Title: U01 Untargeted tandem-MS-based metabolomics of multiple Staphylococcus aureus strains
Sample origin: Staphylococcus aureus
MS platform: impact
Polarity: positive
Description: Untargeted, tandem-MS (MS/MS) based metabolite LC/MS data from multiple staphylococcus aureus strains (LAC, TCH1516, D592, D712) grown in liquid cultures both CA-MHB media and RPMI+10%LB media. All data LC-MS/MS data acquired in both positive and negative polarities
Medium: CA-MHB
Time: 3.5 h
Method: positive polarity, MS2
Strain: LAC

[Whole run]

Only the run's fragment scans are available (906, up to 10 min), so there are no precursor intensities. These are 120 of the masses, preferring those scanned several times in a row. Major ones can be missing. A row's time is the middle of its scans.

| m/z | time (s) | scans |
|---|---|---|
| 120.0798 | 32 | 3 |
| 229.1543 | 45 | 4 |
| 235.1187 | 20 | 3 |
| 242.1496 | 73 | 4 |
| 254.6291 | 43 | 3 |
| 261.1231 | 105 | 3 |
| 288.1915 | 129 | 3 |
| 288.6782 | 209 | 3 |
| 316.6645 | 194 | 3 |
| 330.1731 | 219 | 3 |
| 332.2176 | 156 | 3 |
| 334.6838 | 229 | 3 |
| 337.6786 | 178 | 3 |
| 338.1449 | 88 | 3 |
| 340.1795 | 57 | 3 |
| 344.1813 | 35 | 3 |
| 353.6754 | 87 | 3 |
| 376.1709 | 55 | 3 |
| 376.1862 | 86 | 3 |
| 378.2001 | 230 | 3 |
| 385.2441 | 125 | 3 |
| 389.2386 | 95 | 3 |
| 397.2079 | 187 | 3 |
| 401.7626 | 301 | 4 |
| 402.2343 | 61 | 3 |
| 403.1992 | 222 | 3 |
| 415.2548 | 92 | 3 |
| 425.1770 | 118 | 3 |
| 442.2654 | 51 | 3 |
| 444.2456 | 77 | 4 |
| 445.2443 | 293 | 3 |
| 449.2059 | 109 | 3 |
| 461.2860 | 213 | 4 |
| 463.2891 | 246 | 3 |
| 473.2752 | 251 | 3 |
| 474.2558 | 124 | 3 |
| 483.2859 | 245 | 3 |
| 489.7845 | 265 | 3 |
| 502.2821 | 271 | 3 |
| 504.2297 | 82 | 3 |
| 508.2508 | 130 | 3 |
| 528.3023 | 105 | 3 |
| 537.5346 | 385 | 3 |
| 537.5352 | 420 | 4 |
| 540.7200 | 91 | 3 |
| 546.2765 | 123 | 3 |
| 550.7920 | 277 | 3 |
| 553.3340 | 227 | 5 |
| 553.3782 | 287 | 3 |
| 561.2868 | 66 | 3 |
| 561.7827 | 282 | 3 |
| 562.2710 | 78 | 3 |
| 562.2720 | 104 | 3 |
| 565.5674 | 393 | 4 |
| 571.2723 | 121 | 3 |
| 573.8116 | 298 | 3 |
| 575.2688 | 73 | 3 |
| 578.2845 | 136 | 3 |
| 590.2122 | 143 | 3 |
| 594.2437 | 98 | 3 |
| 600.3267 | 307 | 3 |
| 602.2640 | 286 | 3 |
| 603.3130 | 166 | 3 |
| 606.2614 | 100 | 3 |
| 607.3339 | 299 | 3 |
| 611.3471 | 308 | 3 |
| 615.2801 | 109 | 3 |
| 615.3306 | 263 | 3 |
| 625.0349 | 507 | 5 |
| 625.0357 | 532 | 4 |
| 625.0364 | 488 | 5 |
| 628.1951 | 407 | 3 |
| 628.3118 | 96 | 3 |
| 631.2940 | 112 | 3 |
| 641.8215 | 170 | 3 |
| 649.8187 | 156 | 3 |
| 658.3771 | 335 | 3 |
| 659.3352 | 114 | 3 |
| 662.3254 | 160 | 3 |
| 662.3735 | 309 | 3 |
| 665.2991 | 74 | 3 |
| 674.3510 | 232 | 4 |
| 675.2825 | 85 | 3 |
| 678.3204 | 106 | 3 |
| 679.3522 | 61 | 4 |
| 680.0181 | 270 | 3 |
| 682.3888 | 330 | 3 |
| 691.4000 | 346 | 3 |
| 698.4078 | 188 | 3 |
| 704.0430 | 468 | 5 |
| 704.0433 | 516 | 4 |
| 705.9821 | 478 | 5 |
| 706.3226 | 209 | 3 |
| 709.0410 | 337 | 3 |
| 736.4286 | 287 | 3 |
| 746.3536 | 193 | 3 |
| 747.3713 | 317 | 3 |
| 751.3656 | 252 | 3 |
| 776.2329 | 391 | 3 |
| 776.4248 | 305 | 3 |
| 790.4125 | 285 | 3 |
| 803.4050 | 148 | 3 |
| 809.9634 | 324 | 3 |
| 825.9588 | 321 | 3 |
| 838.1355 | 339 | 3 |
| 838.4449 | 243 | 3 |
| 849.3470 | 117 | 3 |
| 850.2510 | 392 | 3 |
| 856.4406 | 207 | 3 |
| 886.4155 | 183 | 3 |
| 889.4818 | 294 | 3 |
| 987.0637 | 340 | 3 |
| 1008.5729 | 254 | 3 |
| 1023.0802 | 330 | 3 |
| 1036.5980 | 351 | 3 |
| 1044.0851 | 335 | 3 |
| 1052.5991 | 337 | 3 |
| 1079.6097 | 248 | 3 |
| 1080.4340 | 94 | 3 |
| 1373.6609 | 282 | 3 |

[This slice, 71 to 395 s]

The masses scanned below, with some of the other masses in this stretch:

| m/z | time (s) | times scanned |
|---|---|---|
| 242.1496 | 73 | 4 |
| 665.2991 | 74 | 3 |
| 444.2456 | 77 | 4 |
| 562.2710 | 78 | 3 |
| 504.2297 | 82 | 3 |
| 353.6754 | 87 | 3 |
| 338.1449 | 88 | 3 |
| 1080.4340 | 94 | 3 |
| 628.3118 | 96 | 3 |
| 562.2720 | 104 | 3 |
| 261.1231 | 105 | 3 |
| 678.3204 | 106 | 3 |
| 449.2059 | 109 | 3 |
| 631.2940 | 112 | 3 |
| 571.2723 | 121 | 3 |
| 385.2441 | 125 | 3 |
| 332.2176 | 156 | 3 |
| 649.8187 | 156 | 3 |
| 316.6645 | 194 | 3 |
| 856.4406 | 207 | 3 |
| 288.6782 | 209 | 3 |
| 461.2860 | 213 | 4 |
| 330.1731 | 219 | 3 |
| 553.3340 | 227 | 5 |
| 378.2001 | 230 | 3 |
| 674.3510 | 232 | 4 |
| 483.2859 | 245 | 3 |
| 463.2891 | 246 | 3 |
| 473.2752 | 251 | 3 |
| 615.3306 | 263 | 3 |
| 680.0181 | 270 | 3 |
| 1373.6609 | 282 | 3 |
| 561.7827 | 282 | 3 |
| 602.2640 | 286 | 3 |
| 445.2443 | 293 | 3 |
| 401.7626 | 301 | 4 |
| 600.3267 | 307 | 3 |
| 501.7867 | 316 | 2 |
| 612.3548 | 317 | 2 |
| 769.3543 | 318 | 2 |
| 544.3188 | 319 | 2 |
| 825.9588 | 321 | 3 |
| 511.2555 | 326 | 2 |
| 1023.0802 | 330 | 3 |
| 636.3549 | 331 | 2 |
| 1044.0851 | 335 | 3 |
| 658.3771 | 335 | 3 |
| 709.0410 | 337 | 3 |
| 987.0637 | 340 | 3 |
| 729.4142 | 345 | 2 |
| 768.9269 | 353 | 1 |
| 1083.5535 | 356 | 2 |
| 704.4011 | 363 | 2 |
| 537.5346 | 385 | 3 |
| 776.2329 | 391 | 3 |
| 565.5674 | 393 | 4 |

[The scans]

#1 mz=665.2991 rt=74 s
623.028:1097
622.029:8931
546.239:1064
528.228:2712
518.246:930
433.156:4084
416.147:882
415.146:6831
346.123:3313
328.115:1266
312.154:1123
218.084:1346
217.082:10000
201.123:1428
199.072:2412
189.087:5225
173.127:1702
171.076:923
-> Likely formula C26H44N6O14 ([M+H]+, ion C26H45N6O14+). Likely class: Polypeptides.
Annotated peaks:
  171.076: C7H11N2O3+
  173.127: C8H17N2O2+
  201.123: C9H17N2O3+
  312.154: C14H22N3O5+
  433.156: C16H25N4O10+
  546.239: C22H36N5O11+

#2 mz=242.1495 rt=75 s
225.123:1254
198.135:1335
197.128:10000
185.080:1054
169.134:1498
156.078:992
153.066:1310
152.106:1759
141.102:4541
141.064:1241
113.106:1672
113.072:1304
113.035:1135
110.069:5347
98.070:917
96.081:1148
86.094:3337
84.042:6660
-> Likely formula C11H19N3O3 ([M+H]+, ion C11H20N3O3+). Likely class: Carboxylic acids and derivatives.
Annotated peaks:
  96.081: C6H10N+
  98.070: C4H8N3+
  113.106: C6H13N2+
  141.064: C6H9N2O2+
  141.102: C7H13N2O+
  152.106: C9H14NO+ (C2H6N2O2 lost)
  169.134: C9H17N2O+ (C2H3NO2 lost)
  197.128: C10H17N2O2+ (CH3NO lost)
  225.123: C11H17N2O3+ (NH3 lost)
Ranked candidates for C11H19N3O3 [M+H]+:
  CC(C)CC1NC(=O)C(CCC(N)=O)NC1=O, p=51%
  3-(5-butan-2-yl-3,6-dioxopiperazin-2-yl)propanamide, CCC(C)C1NC(=O)C(CCC(N)=O)NC1=O (in silico), p=4%
  none of these, p=45%

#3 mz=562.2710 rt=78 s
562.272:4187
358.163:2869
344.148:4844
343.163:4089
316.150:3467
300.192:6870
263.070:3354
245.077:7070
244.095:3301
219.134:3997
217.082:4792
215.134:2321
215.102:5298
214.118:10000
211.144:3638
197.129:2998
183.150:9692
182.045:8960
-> Likely formula C23H39N5O11 ([M+H]+, ion C23H40N5O11+).
Annotated peaks:
  197.129: C10H17N2O2+
  211.144: C11H19N2O2+
  214.118: C9H16N3O3+
  215.102: C9H15N2O4+
  244.095: C14H14NO3+
  245.077: C9H13N2O6+
  316.150: C13H22N3O6+
  358.163: C20H24NO5+
  562.272: precursor

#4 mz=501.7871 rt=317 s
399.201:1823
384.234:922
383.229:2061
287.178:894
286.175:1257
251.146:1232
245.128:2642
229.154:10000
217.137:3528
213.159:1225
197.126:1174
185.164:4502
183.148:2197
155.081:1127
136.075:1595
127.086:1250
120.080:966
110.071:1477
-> Low-mass fragments fit 120.080 C8H10N+. No formula scored well. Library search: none.

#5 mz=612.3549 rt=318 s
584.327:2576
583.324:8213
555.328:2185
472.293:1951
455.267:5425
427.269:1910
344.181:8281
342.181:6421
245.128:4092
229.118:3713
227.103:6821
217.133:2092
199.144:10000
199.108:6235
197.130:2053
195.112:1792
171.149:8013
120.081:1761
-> Low-mass fragments fit 171.149 C9H19N2O+. No formula scored well. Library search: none.

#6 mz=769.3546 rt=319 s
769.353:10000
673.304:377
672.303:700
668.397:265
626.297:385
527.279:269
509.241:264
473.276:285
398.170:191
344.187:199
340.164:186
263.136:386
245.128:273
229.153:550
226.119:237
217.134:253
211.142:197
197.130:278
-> Likely formula C39H50N6O9 ([M+Na]+, ion C39H50N6NaO9+). This ion alone may not settle the call.
Annotated peaks:
  211.142: C11H19N2O2+
  672.303: C36H42N5O8+ (C3H8NNaO lost)
  769.353: precursor

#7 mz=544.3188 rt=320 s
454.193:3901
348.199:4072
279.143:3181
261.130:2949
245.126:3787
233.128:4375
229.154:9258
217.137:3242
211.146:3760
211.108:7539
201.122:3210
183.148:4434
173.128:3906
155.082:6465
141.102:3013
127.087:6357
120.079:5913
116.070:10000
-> Low-mass fragments fit 116.070 C5H10NO2+. Candidate ion formulas, none certain: C30H46N3O4S+, score 0.10. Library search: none.

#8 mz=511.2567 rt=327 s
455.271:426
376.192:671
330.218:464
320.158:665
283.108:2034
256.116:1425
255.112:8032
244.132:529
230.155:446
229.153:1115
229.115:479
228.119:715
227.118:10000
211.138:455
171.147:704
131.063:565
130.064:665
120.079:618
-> Likely formula C27H34N4O6 ([M+H]+, ion C27H35N4O6+). This scan alone may not settle the call.
Annotated peaks:
  120.079: C8H10N+
  130.064: C9H8N+
  171.147: C9H19N2O+
  211.138: C6H19N4O4+
  227.118: C14H15N2O+
  229.115: C10H17N2O4+
  229.153: C11H21N2O3+
  244.132: C15H18NO2+
  255.112: C15H15N2O2+
  320.158: C16H22N3O4+

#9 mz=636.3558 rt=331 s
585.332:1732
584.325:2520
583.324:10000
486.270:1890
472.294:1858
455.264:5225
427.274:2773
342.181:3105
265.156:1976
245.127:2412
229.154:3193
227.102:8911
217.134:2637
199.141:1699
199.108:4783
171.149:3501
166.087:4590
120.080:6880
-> Low-mass fragments fit 171.149 C9H19N2O+. No formula scored well. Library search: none.

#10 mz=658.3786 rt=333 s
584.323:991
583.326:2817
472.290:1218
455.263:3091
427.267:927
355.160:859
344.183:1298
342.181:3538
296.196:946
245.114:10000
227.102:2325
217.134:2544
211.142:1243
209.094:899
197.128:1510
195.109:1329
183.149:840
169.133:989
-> No formula scored well. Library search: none.

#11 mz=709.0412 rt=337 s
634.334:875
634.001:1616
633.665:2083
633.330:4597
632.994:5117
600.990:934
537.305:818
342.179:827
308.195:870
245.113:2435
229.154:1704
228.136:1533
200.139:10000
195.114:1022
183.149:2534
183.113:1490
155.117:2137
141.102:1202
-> Low-mass fragments fit 141.102 C7H13N2O+. No formula scored well. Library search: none.

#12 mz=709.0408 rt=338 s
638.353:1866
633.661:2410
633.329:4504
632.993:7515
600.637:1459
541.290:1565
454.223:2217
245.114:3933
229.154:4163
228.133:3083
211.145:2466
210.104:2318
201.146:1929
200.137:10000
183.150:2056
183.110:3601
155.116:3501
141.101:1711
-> No formula scored well. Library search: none.

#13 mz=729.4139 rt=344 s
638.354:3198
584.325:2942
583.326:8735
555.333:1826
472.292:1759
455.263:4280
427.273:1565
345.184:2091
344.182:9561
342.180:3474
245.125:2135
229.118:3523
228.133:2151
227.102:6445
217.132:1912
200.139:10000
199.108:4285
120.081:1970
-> Low-mass fragments fit 120.081 C8H10N+. No formula scored well. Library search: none.

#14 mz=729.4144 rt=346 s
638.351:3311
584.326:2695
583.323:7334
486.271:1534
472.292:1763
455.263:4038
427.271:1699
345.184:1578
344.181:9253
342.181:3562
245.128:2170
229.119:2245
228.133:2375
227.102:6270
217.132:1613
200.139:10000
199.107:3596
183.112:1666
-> Neutral losses: C3H9NO2 to 638.351. No formula scored well. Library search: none.

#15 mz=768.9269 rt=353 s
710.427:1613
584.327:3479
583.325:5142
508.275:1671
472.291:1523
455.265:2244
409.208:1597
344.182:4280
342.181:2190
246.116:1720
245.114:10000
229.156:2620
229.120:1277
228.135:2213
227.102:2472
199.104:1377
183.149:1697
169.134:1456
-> Low-mass fragments fit 169.134 C9H17N2O+. No formula scored well. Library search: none.

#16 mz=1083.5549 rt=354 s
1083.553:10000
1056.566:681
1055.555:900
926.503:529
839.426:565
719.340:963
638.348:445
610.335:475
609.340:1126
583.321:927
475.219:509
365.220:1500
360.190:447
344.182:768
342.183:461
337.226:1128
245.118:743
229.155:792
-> Neutral losses: CO to 1055.555. No formula scored well. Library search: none.

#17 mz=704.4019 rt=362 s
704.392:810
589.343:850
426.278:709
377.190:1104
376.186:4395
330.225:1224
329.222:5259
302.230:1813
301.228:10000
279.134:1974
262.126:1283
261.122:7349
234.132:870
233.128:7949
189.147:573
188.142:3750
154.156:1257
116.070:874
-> Likely formula C39H53N5O7 ([M+H]+, ion C39H54N5O7+).
Annotated peaks:
  116.070: C5H10NO2+
  188.142: C13H18N+
  233.128: C13H17N2O2+
  261.122: C14H17N2O3+
  301.228: C19H29N2O+
  426.278: C30H36NO+
  704.392: precursor

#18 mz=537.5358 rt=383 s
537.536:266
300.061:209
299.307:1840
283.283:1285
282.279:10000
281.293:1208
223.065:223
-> [M+H]+ of C34H68N2O2; a weak lead is N-[2-(hexadecanoylamino)ethyl]hexadecanamide, CCCCCCCCCCCCCCCC(=O)NCCNC(=O)CCCCCCCCCCCCCCC or something close to it. Likely class: Fatty Acyls.
Annotated peaks:
  281.293: C18H37N2+
  282.279: C18H36NO+
  537.536: precursor

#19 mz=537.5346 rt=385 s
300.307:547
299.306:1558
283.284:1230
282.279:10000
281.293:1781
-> [M+H]+ of C34H68N2O2; a weak lead is N-[2-(hexadecanoylamino)ethyl]hexadecanamide, CCCCCCCCCCCCCCCC(=O)NCCNC(=O)CCCCCCCCCCCCCCC or something close to it.
Annotated peaks:
  281.293: C18H37N2+
  282.279: C18H36NO+
  299.306: C18H39N2O+

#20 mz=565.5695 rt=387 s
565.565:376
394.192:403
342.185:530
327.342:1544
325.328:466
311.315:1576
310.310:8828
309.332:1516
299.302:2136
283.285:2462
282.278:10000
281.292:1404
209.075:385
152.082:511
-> [M+H]+ of C36H72N2O2; a weak lead is N-[2-(hexadecanoylamino)ethyl]octadecanamide, CCCCCCCCCCCCCCCCCC(=O)NCCNC(=O)CCCCCCCCCCCCCCC or something close to it. This scan alone may not settle the call.
Annotated peaks:
  281.292: C18H37N2+
  282.278: C18H36NO+
  299.302: C18H39N2O+
  310.310: C20H40NO+
  565.565: precursor

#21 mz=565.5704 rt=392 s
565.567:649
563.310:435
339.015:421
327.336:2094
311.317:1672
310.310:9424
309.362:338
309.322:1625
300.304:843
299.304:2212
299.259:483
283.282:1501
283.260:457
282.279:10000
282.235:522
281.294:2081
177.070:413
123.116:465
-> Likely N-[2-(hexadecanoylamino)ethyl]octadecanamide, CCCCCCCCCCCCCCCCCC(=O)NCCNC(=O)CCCCCCCCCCCCCCC or a close isomer (C36H72N2O2, [M+H]+).
Annotated peaks:
  123.116: C9H15+
  281.294: C18H37N2+
  282.279: C18H36NO+
  283.260: C18H35O2+
  299.304: C18H39N2O+
  309.322: C20H41N2+
  310.310: C20H40NO+
  327.336: C20H43N2O+
  565.567: precursor

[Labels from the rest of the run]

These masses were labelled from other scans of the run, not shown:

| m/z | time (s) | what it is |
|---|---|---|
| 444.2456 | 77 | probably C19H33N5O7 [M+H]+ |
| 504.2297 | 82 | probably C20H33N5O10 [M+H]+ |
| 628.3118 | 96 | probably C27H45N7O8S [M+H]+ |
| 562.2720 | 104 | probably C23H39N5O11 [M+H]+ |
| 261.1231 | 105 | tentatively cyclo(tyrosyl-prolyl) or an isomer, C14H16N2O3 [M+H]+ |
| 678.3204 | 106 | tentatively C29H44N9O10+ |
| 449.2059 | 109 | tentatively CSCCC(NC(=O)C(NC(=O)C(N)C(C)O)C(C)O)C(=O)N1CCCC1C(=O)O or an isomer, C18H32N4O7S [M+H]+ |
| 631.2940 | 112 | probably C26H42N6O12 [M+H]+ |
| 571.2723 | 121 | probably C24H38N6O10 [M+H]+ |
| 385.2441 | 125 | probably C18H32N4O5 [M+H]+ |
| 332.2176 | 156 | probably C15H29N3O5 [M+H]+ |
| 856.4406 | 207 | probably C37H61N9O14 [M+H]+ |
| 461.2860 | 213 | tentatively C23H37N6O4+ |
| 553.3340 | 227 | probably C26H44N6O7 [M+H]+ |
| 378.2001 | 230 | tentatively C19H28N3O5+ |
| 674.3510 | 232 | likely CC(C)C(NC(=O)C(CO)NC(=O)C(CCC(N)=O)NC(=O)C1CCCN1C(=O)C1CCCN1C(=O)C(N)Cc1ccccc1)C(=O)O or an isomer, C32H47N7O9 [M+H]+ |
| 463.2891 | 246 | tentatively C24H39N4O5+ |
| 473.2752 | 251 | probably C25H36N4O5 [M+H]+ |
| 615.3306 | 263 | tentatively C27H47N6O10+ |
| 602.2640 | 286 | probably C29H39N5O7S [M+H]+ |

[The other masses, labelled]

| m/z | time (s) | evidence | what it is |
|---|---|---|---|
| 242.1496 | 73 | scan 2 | probably C11H19N3O3 [M+H]+ |
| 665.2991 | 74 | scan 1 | probably C26H44N6O14 [M+H]+ |
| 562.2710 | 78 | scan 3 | probably C23H39N5O11 [M+H]+ |
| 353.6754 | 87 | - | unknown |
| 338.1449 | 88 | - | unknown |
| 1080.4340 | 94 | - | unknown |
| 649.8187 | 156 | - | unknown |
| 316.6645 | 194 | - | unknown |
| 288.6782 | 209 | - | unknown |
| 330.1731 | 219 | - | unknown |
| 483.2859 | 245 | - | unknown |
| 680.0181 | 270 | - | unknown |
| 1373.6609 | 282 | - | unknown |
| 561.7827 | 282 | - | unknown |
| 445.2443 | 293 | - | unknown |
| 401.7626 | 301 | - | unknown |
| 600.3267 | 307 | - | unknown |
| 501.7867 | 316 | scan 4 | unknown |
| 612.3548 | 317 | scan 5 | unknown |
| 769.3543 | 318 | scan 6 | probably C39H50N6O9 [M+Na]+ |
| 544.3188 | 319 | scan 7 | unknown |
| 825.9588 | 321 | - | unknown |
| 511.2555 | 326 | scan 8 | probably C27H34N4O6 [M+H]+ |
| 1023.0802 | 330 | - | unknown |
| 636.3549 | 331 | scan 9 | unknown |
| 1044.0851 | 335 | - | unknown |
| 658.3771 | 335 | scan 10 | unknown |
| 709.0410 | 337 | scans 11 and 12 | unknown |
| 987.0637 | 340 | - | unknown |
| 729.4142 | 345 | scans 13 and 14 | unknown |
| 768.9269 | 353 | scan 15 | unknown |
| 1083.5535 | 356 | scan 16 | unknown |
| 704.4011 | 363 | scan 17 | probably C39H53N5O7 [M+H]+ |
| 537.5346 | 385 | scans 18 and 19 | tentatively N-[2-(hexadecanoylamino)ethyl]hexadecanamide or an isomer, C34H68N2O2 [M+H]+, usually a lab contaminant |
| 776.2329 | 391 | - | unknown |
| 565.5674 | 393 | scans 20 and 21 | likely N-[2-(hexadecanoylamino)ethyl]octadecanamide or an isomer, C36H72N2O2 [M+H]+, usually a lab contaminant |